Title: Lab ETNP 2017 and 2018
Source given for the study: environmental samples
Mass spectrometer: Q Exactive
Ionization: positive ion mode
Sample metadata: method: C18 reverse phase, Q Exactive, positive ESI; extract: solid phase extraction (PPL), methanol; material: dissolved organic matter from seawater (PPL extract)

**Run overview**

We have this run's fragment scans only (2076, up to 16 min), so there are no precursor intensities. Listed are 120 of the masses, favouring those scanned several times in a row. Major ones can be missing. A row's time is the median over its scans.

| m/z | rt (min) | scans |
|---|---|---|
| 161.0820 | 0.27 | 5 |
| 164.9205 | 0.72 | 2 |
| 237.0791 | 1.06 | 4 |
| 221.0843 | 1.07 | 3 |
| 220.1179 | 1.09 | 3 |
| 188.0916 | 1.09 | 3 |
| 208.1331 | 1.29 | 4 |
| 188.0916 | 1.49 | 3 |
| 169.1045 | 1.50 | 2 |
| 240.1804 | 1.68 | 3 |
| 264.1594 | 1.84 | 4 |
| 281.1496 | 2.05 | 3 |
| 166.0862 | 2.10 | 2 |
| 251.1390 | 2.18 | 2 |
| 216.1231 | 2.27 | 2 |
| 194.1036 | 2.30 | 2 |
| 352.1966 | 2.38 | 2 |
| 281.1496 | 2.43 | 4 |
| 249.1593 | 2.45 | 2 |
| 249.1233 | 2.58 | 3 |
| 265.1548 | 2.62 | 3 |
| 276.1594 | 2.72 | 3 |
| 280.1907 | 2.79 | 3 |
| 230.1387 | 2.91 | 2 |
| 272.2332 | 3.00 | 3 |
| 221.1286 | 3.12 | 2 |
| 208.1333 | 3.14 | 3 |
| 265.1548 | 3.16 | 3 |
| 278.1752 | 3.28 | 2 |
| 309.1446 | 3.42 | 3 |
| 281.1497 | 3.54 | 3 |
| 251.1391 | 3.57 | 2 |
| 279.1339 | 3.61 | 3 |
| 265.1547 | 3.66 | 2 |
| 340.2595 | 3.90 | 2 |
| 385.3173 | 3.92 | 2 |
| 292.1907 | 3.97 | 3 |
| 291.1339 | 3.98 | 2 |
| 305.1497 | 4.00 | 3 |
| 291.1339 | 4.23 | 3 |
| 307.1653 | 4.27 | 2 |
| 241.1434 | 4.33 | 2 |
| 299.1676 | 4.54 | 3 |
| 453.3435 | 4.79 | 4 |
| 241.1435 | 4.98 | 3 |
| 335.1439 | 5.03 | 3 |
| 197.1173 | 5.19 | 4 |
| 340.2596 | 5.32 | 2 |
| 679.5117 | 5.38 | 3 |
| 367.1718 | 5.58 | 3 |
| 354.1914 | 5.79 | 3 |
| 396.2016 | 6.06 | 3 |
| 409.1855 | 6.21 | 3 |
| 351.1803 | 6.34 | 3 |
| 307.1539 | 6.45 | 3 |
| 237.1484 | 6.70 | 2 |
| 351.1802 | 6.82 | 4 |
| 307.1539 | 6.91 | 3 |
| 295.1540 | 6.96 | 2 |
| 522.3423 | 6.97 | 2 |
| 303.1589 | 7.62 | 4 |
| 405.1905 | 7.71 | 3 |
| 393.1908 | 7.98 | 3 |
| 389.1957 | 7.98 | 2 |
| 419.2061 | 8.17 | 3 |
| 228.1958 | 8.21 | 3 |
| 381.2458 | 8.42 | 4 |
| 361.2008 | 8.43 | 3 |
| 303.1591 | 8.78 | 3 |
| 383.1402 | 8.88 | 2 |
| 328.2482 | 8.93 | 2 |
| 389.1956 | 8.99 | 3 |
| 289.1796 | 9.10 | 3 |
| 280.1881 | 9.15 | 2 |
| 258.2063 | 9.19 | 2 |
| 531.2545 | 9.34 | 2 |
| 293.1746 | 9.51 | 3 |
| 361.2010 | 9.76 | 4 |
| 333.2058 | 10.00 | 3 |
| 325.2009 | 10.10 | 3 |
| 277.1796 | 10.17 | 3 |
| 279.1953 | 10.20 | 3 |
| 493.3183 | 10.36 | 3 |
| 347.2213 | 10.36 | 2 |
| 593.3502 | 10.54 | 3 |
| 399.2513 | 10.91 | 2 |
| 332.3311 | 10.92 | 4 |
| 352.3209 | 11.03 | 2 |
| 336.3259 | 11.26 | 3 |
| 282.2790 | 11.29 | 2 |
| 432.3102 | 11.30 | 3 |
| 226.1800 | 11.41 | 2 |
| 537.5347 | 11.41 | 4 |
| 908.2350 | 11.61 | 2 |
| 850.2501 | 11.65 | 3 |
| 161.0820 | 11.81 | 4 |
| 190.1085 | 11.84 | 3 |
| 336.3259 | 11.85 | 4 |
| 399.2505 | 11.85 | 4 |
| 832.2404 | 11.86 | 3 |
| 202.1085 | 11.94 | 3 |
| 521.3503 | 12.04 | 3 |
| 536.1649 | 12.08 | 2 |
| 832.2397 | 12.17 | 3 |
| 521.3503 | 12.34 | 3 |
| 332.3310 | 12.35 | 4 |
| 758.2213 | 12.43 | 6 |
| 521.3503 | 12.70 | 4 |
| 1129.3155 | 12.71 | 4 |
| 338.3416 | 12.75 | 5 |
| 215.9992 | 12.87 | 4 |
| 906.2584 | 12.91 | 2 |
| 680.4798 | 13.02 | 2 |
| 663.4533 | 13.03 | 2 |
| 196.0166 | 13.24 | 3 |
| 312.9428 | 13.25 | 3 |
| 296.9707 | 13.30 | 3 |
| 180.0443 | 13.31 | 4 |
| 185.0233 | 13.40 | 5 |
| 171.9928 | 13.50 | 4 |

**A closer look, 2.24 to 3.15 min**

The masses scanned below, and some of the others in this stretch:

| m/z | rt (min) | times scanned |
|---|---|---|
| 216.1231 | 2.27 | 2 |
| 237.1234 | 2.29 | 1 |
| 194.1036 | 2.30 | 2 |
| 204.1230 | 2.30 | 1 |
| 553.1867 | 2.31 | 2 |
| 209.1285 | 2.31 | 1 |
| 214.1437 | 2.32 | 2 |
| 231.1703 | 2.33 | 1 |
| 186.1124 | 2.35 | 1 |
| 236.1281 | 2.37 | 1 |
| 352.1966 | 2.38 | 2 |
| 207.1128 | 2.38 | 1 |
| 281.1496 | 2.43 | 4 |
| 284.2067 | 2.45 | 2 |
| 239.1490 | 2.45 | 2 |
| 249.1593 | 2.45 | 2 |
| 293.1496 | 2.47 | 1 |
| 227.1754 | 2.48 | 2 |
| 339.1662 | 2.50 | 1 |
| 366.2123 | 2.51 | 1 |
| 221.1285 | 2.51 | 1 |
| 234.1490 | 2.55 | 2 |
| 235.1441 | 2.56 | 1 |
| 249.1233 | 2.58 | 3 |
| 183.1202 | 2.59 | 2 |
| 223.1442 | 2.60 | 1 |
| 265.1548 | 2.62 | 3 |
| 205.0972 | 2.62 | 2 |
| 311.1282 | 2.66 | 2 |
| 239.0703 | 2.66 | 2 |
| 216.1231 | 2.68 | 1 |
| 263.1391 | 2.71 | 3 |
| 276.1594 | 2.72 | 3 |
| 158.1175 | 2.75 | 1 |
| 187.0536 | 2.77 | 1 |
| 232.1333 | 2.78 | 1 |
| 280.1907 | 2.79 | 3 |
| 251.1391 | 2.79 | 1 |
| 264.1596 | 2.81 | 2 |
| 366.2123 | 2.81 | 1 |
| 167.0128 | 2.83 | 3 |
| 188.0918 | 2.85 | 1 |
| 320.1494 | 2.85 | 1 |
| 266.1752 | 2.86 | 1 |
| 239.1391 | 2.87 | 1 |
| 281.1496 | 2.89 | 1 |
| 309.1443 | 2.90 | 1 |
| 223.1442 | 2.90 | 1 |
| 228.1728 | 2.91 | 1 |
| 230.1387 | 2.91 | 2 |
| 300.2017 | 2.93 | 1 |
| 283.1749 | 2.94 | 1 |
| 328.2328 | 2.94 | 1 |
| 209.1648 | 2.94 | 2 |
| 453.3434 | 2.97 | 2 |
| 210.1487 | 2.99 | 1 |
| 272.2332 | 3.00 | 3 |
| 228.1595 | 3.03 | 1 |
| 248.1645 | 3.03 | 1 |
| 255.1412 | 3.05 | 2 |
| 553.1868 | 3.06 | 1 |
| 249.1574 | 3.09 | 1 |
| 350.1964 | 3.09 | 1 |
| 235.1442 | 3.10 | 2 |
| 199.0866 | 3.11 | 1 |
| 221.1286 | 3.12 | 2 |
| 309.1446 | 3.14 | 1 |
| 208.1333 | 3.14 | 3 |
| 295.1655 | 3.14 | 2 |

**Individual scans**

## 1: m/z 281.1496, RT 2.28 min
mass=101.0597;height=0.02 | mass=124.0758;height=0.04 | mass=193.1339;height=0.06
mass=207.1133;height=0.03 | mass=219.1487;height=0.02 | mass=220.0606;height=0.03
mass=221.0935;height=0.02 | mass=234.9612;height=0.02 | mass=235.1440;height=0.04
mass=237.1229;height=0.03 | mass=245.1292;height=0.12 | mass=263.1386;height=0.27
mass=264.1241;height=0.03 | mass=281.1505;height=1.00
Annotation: Composition C14H21N2O4+; not identified further.
Peak formulas, by exact mass: 281.1505: precursor; 264.1241: C14H18NO4+ (NH3 lost); 263.1386: C14H19N2O3+ (H2O lost); 245.1292: C14H17N2O2+ (2 H2O lost); 237.1229: C12H17N2O3+ (C2H4O lost); 235.1440: C13H19N2O2+ (CH2O2 lost); 219.1487: C13H19N2O+ (CH2O3 lost); 207.1133: C11H15N2O2+ (C3H6O2 lost); 193.1339: C11H17N2O+ (C3H4O3 lost); 124.0758: C7H10NO+; 101.0597: C5H9O2+

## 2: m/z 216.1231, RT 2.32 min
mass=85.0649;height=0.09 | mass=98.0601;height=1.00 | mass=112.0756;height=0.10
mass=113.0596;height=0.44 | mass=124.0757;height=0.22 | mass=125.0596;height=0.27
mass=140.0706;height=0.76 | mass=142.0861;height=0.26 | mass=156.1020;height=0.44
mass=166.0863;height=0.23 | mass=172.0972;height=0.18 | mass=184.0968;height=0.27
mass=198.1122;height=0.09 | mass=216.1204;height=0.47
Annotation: Composition C10H18NO4+; not identified further.
Peak formulas, by exact mass: 198.1122: C10H16NO3+ (H2O lost); 184.0968: C9H14NO3+ (CH4O lost); 172.0972: C8H14NO3+ (C2H4O lost); 166.0863: C9H12NO2+; 156.1020: C8H14NO2+ (C2H4O2 lost); 142.0861: C7H12NO2+ (C3H6O2 lost); 140.0706: C7H10NO2+ (C3H8O2 lost); 125.0596: C7H9O2+ (C3H9NO2 lost); 124.0757: C7H10NO+ (C3H8O3 lost); 113.0596: C6H9O2+; 112.0756: C6H10NO+; 98.0601: C5H8NO+; 85.0649: C5H9O+

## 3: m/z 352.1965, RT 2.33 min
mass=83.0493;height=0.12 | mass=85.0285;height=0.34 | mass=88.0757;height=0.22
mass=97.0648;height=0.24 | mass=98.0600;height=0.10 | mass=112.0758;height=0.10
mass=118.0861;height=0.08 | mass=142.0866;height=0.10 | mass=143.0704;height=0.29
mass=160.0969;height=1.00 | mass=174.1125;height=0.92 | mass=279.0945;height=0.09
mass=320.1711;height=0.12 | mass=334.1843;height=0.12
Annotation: Composition C15H30NO8+; not identified further. Class: Organooxygen compounds.
Peak formulas, by exact mass: 320.1711: C14H26NO7+ (CH4O lost); 174.1125: C8H16NO3+; 160.0969: C7H14NO3+; 143.0704: C7H11O3+; 142.0866: C7H12NO2+; 118.0861: C5H12NO2+; 112.0758: C6H10NO+; 98.0600: C5H8NO+; 97.0648: C6H9O+; 88.0757: C4H10NO+; 85.0285: C4H5O2+; 83.0493: C5H7O+

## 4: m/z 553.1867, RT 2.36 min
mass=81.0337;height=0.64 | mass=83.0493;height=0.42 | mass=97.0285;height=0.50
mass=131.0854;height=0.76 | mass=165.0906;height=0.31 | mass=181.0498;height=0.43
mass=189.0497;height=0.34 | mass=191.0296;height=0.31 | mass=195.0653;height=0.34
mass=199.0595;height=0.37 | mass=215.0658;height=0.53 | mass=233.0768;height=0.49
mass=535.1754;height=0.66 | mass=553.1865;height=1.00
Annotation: Level 4: C24H22F2N10O4 | [M+H]+.
Peak formulas, by exact mass: 553.1865: precursor; 535.1754: C24H21F2N10O3+ (H2O lost); 215.0658: C14H9F2+; 181.0498: C9H9O4+; 165.0906: C10H13O2+; 131.0854: C10H11+; 97.0285: C5H5O2+; 83.0493: C5H7O+

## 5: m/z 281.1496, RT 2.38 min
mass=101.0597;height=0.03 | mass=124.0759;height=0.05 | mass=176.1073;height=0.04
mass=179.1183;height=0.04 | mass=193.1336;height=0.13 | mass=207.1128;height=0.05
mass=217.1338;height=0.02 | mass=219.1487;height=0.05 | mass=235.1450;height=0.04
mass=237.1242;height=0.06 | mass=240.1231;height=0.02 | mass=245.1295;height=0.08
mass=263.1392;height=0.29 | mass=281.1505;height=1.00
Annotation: Composition C14H21N2O4+; not identified further.
Peak formulas, by exact mass: 281.1505: precursor; 263.1392: C14H19N2O3+ (H2O lost); 245.1295: C14H17N2O2+ (2 H2O lost); 240.1231: C12H18NO4+ (C2H3N lost); 237.1242: C12H17N2O3+ (C2H4O lost); 235.1450: C13H19N2O2+ (CH2O2 lost); 219.1487: C13H19N2O+ (CH2O3 lost); 217.1338: C13H17N2O+ (CH2O2 + H2O lost); 207.1128: C11H15N2O2+ (C3H6O2 lost); 193.1336: C11H17N2O+ (C3H4O3 lost); 179.1183: C10H15N2O+; 176.1073: C11H14NO+; 124.0759: C7H10NO+; 101.0597: C5H9O2+

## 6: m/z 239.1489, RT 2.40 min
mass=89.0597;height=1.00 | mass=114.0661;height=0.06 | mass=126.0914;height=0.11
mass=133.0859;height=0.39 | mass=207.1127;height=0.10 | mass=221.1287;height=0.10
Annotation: Composition C10H23O6+; not identified further. Possibly formed in the source.
Peak formulas, by exact mass: 133.0859: C6H13O3+; 89.0597: C4H9O2+

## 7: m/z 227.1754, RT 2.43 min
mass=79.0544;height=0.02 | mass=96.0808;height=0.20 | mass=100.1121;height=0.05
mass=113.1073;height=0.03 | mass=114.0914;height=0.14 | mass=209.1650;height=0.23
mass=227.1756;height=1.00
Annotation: Composition C12H23N2O2+; not identified further.
Peak formulas, by exact mass: 227.1756: precursor; 209.1650: C12H21N2O+ (H2O lost); 114.0914: C6H12NO+; 113.1073: C6H13N2+; 100.1121: C6H14N+; 96.0808: C6H10N+; 79.0544: C6H7+

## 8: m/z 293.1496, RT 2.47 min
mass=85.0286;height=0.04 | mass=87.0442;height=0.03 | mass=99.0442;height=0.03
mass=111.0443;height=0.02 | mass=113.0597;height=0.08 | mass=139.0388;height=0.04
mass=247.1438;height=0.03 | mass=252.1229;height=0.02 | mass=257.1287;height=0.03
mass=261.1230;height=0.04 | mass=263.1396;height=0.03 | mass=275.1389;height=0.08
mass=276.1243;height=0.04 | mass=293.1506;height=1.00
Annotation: Ion formula probably C15H21N2O4+.
Peak formulas, by exact mass: 293.1506: precursor; 275.1389: C15H19N2O3+ (H2O lost); 263.1396: C14H19N2O3+ (CH2O lost); 261.1230: C14H17N2O3+ (CH4O lost); 257.1287: C15H17N2O2+ (2 H2O lost); 252.1229: C13H18NO4+ (C2H3N lost); 247.1438: C14H19N2O2+ (CH2O2 lost); 139.0388: C7H7O3+; 113.0597: C6H9O2+; 111.0443: C6H7O2+; 99.0442: C5H7O2+; 87.0442: C4H7O2+; 85.0286: C4H5O2+
Candidates for C15H20N2O4 [M+H]+, with the chance of each: 0.10 Epiderstatin, CC1CC(C)C(O)=NC1=CC(=O)CC1CC(=O)N=C(O)C1; 0.90 something else

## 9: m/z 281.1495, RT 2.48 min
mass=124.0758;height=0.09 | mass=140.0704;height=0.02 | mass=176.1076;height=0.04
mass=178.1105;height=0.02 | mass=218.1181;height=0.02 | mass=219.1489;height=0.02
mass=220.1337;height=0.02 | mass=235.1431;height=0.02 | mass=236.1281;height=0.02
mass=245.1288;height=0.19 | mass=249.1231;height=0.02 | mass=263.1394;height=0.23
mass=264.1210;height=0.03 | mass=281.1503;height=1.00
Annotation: Composition C14H21N2O4+; not identified further.
Peak formulas, by exact mass: 281.1503: precursor; 263.1394: C14H19N2O3+ (H2O lost); 249.1231: C13H17N2O3+ (CH4O lost); 245.1288: C14H17N2O2+ (2 H2O lost); 236.1281: C13H18NO3+ (CH3NO lost); 220.1337: C13H18NO2+ (CH3NO2 lost); 219.1489: C13H19N2O+ (CH2O3 lost); 218.1181: C13H16NO2+ (CH5NO2 lost); 176.1076: C11H14NO+; 140.0704: C7H10NO2+; 124.0758: C7H10NO+

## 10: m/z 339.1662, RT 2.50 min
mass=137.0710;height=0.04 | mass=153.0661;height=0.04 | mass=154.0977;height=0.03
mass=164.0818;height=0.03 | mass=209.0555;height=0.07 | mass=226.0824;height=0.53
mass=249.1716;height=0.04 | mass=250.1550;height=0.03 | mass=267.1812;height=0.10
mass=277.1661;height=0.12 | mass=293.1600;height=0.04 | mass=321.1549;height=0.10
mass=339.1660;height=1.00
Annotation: Ion formula probably C15H23N4O5+.
Peak formulas, by exact mass: 339.1660: precursor; 321.1549: C15H21N4O4+ (H2O lost); 293.1600: C14H21N4O3+ (CH2O2 lost); 277.1661: C14H21N4O2+ (CH2O3 lost); 267.1812: C13H23N4O2+ (C2O3 lost); 250.1550: C13H20N3O2+ (C2H3NO3 lost); 249.1716: C13H21N4O+ (C2H2O4 lost); 226.0824: C9H12N3O4+; 209.0555: C9H9N2O4+; 164.0818: C8H10N3O+; 154.0977: C7H12N3O+; 153.0661: C7H9N2O2+; 137.0710: C7H9N2O+

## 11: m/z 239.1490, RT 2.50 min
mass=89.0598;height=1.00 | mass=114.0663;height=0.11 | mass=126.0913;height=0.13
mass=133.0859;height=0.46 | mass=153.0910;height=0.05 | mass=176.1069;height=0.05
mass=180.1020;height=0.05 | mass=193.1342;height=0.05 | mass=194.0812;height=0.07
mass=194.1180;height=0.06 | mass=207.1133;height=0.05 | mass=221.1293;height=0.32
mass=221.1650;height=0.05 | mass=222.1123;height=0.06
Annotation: By mass alone: 133.0859 C6H13O3+, 126.0913 C7H12NO+, 114.0663 C4H8N3O+, 89.0598 C4H9O2+. Commonly read as 133.0859 (polyethylene glycol unit), 89.0598 (polyethylene glycol unit), though other structures fit.

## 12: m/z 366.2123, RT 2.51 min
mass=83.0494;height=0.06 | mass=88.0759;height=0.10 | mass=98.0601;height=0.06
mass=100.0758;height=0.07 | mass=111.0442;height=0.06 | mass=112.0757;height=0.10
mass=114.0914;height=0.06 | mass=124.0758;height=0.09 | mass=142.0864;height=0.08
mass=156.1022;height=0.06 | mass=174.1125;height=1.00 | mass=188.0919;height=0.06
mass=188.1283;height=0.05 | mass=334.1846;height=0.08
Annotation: C16H32NO8+; most likely C16H31NO8 as [M+H]+. No structure assigned.
Peak formulas, by exact mass: 188.1283: C9H18NO3+; 188.0919: C8H14NO4+; 174.1125: C8H16NO3+; 156.1022: C8H14NO2+; 142.0864: C7H12NO2+; 124.0758: C7H10NO+; 114.0914: C6H12NO+; 112.0757: C6H10NO+; 111.0442: C6H7O2+; 100.0758: C5H10NO+; 98.0601: C5H8NO+; 88.0759: C4H10NO+; 83.0494: C5H7O+

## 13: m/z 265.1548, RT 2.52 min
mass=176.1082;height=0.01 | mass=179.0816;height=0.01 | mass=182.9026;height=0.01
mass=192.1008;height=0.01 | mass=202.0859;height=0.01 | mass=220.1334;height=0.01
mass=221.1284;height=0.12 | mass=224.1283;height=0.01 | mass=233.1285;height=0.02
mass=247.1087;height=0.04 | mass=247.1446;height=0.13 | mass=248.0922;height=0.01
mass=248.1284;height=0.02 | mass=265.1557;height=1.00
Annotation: Composition C14H21N2O3+; not identified further.
Peak formulas, by exact mass: 265.1557: precursor; 248.1284: C14H18NO3+ (NH3 lost); 247.1446: C14H19N2O2+ (H2O lost); 233.1285: C13H17N2O2+ (CH4O lost); 224.1283: C12H18NO3+ (C2H3N lost); 221.1284: C12H17N2O2+ (C2H4O lost); 220.1334: C13H18NO2+ (CH3NO lost); 202.0859: C12H12NO2+; 179.0816: C9H11N2O2+ (C5H10O lost)

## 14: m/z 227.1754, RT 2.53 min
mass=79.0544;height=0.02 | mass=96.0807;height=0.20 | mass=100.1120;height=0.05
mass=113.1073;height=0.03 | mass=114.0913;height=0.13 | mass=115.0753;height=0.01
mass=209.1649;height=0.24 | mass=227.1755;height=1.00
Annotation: Composition C12H23N2O2+; not identified further.
Peak formulas, by exact mass: 227.1755: precursor; 209.1649: C12H21N2O+ (H2O lost); 115.0753: C6H11O2+; 114.0913: C6H12NO+; 113.1073: C6H13N2+; 100.1120: C6H14N+; 96.0807: C6H10N+; 79.0544: C6H7+

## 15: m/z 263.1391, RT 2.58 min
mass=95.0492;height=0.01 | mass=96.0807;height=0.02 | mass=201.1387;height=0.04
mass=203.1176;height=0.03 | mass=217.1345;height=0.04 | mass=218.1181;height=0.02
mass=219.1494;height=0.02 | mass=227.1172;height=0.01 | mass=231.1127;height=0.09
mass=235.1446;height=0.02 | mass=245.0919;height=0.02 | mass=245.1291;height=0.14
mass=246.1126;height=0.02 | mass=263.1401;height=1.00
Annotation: Composition C14H19N2O3+; not identified further.
Peak formulas, by exact mass: 263.1401: precursor; 246.1126: C14H16NO3+ (NH3 lost); 245.1291: C14H17N2O2+ (H2O lost); 235.1446: C13H19N2O2+ (CO lost); 231.1127: C13H15N2O2+ (CH4O lost); 227.1172: C14H15N2O+ (2 H2O lost); 219.1494: C13H19N2O+ (CO2 lost); 218.1181: C13H16NO2+ (CH3NO lost); 217.1345: C13H17N2O+ (CH2O2 lost); 203.1176: C12H15N2O+ (C2H4O2 lost); 201.1387: C13H17N2+ (CH2O3 lost); 96.0807: C6H10N+; 95.0492: C6H7O+

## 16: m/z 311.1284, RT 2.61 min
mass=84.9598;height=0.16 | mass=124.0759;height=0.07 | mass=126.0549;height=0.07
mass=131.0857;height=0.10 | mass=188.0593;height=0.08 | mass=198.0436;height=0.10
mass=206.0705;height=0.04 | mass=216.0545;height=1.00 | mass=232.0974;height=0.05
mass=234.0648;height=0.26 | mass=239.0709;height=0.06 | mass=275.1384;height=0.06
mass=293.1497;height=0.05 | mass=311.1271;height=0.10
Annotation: By mass alone: 131.0857 C10H11+, 126.0549 C6H8NO2+, 124.0759 C7H10NO+.

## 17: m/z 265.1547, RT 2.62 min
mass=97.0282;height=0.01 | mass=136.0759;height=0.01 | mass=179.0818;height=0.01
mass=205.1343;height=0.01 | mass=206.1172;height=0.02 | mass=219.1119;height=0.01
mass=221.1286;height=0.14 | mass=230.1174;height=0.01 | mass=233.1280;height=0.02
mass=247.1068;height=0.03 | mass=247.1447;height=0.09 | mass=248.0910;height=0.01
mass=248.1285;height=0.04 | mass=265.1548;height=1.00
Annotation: Composition C14H21N2O3+; not identified further.
Peak formulas, by exact mass: 265.1548: precursor; 248.1285: C14H18NO3+ (NH3 lost); 247.1447: C14H19N2O2+ (H2O lost); 233.1280: C13H17N2O2+ (CH4O lost); 230.1174: C14H16NO2+ (H2O + NH3 lost); 221.1286: C12H17N2O2+ (C2H4O lost); 219.1119: C12H15N2O2+ (C2H6O lost); 206.1172: C12H16NO2+ (C2H5NO lost); 205.1343: C12H17N2O+ (C2H4O2 lost); 179.0818: C9H11N2O2+ (C5H10O lost); 136.0759: C8H10NO+; 97.0282: C5H5O2+

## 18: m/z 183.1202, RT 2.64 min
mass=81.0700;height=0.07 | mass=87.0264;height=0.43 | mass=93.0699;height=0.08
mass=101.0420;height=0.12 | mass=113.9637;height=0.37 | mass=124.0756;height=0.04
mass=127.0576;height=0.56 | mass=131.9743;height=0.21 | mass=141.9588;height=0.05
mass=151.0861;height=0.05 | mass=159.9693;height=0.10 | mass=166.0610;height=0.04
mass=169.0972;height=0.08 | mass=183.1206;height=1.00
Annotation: Ion formula probably C11H19S+.
Peak formulas, by exact mass: 183.1206: precursor; 127.0576: C7H11S+ (C4H8 lost); 101.0420: C5H9S+ (C6H10 lost); 93.0699: C7H9+ (C4H10S lost); 87.0264: C4H7S+ (C7H12 lost); 81.0700: C6H9+

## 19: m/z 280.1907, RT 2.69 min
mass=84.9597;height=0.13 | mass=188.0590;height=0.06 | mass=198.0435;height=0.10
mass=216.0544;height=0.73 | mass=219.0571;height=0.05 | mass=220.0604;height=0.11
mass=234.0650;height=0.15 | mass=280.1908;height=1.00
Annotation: Ion formula probably C16H26NO3+. A better scan would help confirm this.

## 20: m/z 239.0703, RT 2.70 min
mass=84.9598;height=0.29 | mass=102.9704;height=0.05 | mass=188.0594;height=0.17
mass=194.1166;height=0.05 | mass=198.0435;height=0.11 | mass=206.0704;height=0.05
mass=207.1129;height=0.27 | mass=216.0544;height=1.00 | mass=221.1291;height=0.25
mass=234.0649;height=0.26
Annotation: Likely calcium adduct ion: CaC9H15N2O3+.

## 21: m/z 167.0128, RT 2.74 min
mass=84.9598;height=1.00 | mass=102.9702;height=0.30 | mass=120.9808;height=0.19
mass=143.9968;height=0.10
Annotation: Likely inorganic or metal-containing ion.

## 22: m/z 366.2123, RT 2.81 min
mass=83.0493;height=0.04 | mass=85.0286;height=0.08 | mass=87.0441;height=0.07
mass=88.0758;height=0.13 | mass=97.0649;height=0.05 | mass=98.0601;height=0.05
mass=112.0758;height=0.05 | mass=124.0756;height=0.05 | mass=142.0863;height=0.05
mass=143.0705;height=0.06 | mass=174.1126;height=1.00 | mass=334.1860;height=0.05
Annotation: C16H32NO8+; most likely C16H31NO8 as [M+H]+. No structure assigned.
Peak formulas, by exact mass: 334.1860: C15H28NO7+ (CH4O lost); 174.1126: C8H16NO3+; 143.0705: C7H11O3+; 142.0863: C7H12NO2+; 124.0756: C7H10NO+; 112.0758: C6H10NO+; 98.0601: C5H8NO+; 97.0649: C6H9O+; 88.0758: C4H10NO+; 87.0441: C4H7O2+; 85.0286: C4H5O2+; 83.0493: C5H7O+
Candidates for C16H31NO8 [M+H]+, with the chance of each: 0.07 COC1C(OC2C(C)OC(O)C(O)C2N(C)C)OC(C)C(O)C1OC (in silico); 0.05 COC1C(O)OC(C)C(OC2OC(C)C(O)C(N(C)C)C2O)C1OC (in silico); 0.04 COC1C(C)OC(OC2C(C)OC(O)C(O)C2N(C)C)C(OC)C1O; 0.84 something else

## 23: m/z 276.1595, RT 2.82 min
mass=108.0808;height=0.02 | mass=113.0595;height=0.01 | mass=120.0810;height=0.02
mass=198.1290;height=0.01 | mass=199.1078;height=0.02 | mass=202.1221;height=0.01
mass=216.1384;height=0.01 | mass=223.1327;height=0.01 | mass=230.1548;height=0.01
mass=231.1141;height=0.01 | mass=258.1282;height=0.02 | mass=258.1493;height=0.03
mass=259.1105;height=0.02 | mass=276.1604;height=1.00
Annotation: Ion formula probably C16H22NO3+.
Peak formulas, by exact mass: 276.1604: precursor; 258.1493: C16H20NO2+ (H2O lost); 230.1548: C15H20NO+ (CH2O2 lost); 223.1327: C13H19O3+ (C3H3N lost); 216.1384: C14H18NO+ (C2H4O2 lost); 202.1221: C13H16NO+ (C3H6O2 lost); 120.0810: C8H10N+; 113.0595: C6H9O2+; 108.0808: C7H10N+
Candidates for C16H21NO3 [M+H]+, with the chance of each: 0.30 Annotine, CC12CC34C5CCCN3CC=CC4(O)C1CC5OC2=O; 0.03 COc1ccc(N2CCCC2)cc1C1(CC(=O)O)CC1; 0.67 something else

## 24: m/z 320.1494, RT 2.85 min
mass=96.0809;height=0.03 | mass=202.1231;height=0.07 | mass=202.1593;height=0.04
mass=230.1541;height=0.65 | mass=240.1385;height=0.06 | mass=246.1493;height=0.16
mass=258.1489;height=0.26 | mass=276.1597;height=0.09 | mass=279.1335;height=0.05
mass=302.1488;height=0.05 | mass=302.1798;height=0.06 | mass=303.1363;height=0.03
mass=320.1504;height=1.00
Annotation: C17H22NO5+; most likely C17H21NO5 as [M+H]+. No structure assigned.
Peak formulas, by exact mass: 320.1504: precursor; 276.1597: C16H22NO3+ (CO2 lost); 258.1489: C16H20NO2+ (CH2O3 lost); 246.1493: C15H20NO2+ (C2H2O3 lost); 240.1385: C16H18NO+ (CH4O4 lost); 230.1541: C15H20NO+ (C2H2O4 lost); 202.1593: C14H20N+; 202.1231: C13H16NO+; 96.0809: C6H10N+

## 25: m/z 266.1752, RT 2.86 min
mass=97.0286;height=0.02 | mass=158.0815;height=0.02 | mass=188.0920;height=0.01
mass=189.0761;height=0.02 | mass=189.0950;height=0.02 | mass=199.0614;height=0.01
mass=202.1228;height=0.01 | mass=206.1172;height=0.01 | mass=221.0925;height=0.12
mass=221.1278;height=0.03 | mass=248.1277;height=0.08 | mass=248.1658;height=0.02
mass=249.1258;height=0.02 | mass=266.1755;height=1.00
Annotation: Ion formula probably C15H24NO3+.

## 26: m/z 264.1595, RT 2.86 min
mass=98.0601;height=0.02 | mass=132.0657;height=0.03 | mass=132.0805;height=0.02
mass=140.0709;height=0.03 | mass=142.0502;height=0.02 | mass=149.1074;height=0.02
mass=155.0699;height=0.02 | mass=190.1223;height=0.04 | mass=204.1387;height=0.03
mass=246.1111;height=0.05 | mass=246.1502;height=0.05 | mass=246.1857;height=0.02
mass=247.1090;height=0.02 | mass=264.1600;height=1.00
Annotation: C15H22NO3+; most likely C15H21NO3 as [M+H]+. No structure assigned.
Peak formulas, by exact mass: 264.1600: precursor; 204.1387: C13H18NO+ (C2H4O2 lost); 190.1223: C12H16NO+ (C3H6O2 lost); 155.0699: C8H11O3+; 142.0502: C6H8NO3+; 140.0709: C7H10NO2+; 132.0805: C9H10N+; 132.0657: C5H10NO3+; 98.0601: C5H8NO+

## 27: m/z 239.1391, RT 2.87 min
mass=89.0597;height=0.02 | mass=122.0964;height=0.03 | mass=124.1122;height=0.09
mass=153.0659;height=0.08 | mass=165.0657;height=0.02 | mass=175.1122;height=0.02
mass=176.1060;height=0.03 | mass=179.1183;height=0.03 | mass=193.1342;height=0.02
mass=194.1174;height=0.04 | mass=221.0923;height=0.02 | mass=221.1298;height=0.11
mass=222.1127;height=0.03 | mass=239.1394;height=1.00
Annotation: Composition C12H19N2O3+; not identified further.
Peak formulas, by exact mass: 239.1394: precursor; 222.1127: C12H16NO3+ (NH3 lost); 194.1174: C11H16NO2+ (CH3NO lost); 193.1342: C11H17N2O+ (CH2O2 lost); 179.1183: C10H15N2O+ (C2H4O2 lost); 176.1060: C11H14NO+ (CH5NO2 lost); 165.0657: C8H9N2O2+ (C4H10O lost); 153.0659: C7H9N2O2+ (C5H10O lost); 124.1122: C8H14N+; 122.0964: C8H12N+

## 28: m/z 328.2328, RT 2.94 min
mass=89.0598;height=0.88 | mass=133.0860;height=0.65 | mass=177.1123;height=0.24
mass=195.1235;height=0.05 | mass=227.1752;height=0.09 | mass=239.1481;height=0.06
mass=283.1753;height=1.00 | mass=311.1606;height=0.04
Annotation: [M+NH4]+ of C14H30O7; best candidate, uncertain: CCOCCOCCOCCOCCOCCOCCO.
Peak formulas, by exact mass: 283.1753: C12H27O7+ (C2H7N lost); 239.1481: C10H23O6+ (C4H11NO lost); 195.1235: C8H19O5+; 177.1123: C8H17O4+; 133.0860: C6H13O3+; 89.0598: C4H9O2+
Candidates for C14H30O7 [M+NH4]+, with the chance of each: 0.62 CCOCCOCCOCCOCCOCCOCCO; 0.38 something else

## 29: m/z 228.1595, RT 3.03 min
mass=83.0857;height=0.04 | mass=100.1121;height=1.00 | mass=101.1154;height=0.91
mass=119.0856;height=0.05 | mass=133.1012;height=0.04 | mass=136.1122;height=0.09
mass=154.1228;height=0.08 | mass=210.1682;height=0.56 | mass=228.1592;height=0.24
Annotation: Composition C12H22NO3+; not identified further. A better scan would help confirm this.

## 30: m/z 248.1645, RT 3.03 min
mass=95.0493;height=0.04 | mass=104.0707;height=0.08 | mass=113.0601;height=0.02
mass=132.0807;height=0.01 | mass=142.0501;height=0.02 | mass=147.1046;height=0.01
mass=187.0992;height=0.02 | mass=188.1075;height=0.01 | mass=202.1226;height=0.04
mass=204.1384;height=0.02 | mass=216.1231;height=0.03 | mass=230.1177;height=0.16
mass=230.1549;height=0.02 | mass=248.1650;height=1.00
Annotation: C15H22NO2+; most likely C15H21NO2 as [M+H]+. No structure assigned.
Peak formulas, by exact mass: 248.1650: precursor; 230.1549: C15H20NO+ (H2O lost); 204.1384: C13H18NO+ (C2H4O lost); 202.1226: C13H16NO+ (C2H6O lost); 188.1075: C12H14NO+ (C3H8O lost); 187.0992: C12H13NO+•; 132.0807: C9H10N+; 113.0601: C6H9O2+; 104.0707: C4H10NO2+; 95.0493: C6H7O+

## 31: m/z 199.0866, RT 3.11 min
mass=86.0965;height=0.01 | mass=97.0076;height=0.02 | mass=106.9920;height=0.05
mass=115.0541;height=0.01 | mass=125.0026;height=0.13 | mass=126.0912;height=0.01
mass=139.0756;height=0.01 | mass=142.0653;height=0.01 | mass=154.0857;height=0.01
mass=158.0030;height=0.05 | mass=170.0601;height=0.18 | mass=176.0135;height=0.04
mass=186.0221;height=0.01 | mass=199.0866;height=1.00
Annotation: Ion formula probably C12H11N2O+. The call may need more than this one scan.

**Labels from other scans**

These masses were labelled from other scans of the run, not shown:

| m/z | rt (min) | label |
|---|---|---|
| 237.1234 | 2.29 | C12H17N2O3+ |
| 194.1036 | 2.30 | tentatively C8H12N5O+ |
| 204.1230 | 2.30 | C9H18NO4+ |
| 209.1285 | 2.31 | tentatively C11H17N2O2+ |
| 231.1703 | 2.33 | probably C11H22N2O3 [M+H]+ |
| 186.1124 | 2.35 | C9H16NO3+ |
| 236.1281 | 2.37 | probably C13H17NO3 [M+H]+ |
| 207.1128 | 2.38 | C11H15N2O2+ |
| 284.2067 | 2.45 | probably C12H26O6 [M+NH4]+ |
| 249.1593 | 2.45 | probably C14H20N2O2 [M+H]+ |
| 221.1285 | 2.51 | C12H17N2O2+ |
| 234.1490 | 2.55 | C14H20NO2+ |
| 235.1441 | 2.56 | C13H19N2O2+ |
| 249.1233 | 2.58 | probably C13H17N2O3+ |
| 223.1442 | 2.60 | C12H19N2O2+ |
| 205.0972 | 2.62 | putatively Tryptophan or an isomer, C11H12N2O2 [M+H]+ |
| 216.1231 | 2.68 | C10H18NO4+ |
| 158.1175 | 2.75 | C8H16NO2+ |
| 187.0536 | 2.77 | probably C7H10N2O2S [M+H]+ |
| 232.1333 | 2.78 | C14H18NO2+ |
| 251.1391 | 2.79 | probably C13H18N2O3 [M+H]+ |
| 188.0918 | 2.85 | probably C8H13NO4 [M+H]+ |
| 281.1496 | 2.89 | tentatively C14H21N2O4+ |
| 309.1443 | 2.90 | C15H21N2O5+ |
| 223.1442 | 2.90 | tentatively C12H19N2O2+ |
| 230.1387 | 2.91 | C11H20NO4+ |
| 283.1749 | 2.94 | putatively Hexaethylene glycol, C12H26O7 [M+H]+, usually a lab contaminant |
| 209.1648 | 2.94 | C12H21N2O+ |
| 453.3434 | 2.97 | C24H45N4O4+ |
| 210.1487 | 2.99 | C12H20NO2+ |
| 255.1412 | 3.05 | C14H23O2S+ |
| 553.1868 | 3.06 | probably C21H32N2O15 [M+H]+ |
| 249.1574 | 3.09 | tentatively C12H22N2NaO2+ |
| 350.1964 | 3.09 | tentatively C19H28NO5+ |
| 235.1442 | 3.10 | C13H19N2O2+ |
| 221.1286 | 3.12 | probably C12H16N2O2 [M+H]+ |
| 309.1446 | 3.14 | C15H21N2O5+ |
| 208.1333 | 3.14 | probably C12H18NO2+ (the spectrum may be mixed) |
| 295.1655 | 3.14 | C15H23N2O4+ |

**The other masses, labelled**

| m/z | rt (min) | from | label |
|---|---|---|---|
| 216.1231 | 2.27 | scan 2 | C10H18NO4+ |
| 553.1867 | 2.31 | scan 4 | probably C24H22F2N10O4 [M+H]+ |
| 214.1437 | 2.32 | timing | probably [M+H-NH3]+ of the molecule that gives 231.1703 (C11H22N2O3) |
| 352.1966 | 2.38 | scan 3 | C15H30NO8+ |
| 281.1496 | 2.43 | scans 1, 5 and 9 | C14H21N2O4+ |
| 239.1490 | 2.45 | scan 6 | C10H23O6+ |
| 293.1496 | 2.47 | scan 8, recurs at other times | tentatively C15H21N2O4+ (perhaps background, or a peak's tail) |
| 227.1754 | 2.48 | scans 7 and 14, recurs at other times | C12H23N2O2+ (perhaps background, or a peak's tail) |
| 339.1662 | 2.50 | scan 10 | tentatively C15H23N4O5+ |
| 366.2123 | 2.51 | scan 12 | probably C16H31NO8 [M+H]+ |
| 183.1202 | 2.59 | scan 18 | tentatively C11H19S+ |
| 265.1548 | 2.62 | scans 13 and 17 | C14H21N2O3+ |
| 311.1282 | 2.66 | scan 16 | unknown |
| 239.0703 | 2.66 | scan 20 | probably a calcium adduct ion |
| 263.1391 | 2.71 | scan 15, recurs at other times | C14H19N2O3+ (perhaps background, or a peak's tail) |
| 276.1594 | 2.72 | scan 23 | tentatively C16H22NO3+ |
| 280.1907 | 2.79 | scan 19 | tentatively C16H26NO3+ |
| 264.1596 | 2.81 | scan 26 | probably C15H21NO3 [M+H]+ |
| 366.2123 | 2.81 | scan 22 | probably C16H31NO8 [M+H]+ |
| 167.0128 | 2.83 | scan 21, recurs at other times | probably an inorganic or metal-containing ion (perhaps background, or a peak's tail) |
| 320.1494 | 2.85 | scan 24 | probably C17H21NO5 [M+H]+ |
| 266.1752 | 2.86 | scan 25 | tentatively C15H24NO3+ |
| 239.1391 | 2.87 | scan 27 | C12H19N2O3+ |
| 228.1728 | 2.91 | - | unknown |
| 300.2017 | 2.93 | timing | probably [M+NH4]+ of the molecule that gives 283.1749 (putatively Hexaethylene glycol), usually a lab contaminant |
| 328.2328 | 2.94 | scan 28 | tentatively CCOCCOCCOCCOCCOCCOCCO, C14H30O7 [M+NH4]+, usually a lab contaminant |
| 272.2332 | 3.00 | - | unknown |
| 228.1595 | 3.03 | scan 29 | probably C12H22NO3+ |
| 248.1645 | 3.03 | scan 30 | probably C15H21NO2 [M+H]+ |
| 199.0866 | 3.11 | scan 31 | tentatively C12H11N2O+ |

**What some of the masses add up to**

- At 2.33 min, 2 masses probably come from one molecule, C11H22N2O3: 231.1703 [M+H]+ and 214.1437 [M+H-NH3]+.
- At 2.94 min, 2 masses probably come from one molecule, putatively Hexaethylene glycol (C12H26O7), usually a lab contaminant: 283.1749 [M+H]+ and 300.2017 [M+NH4]+.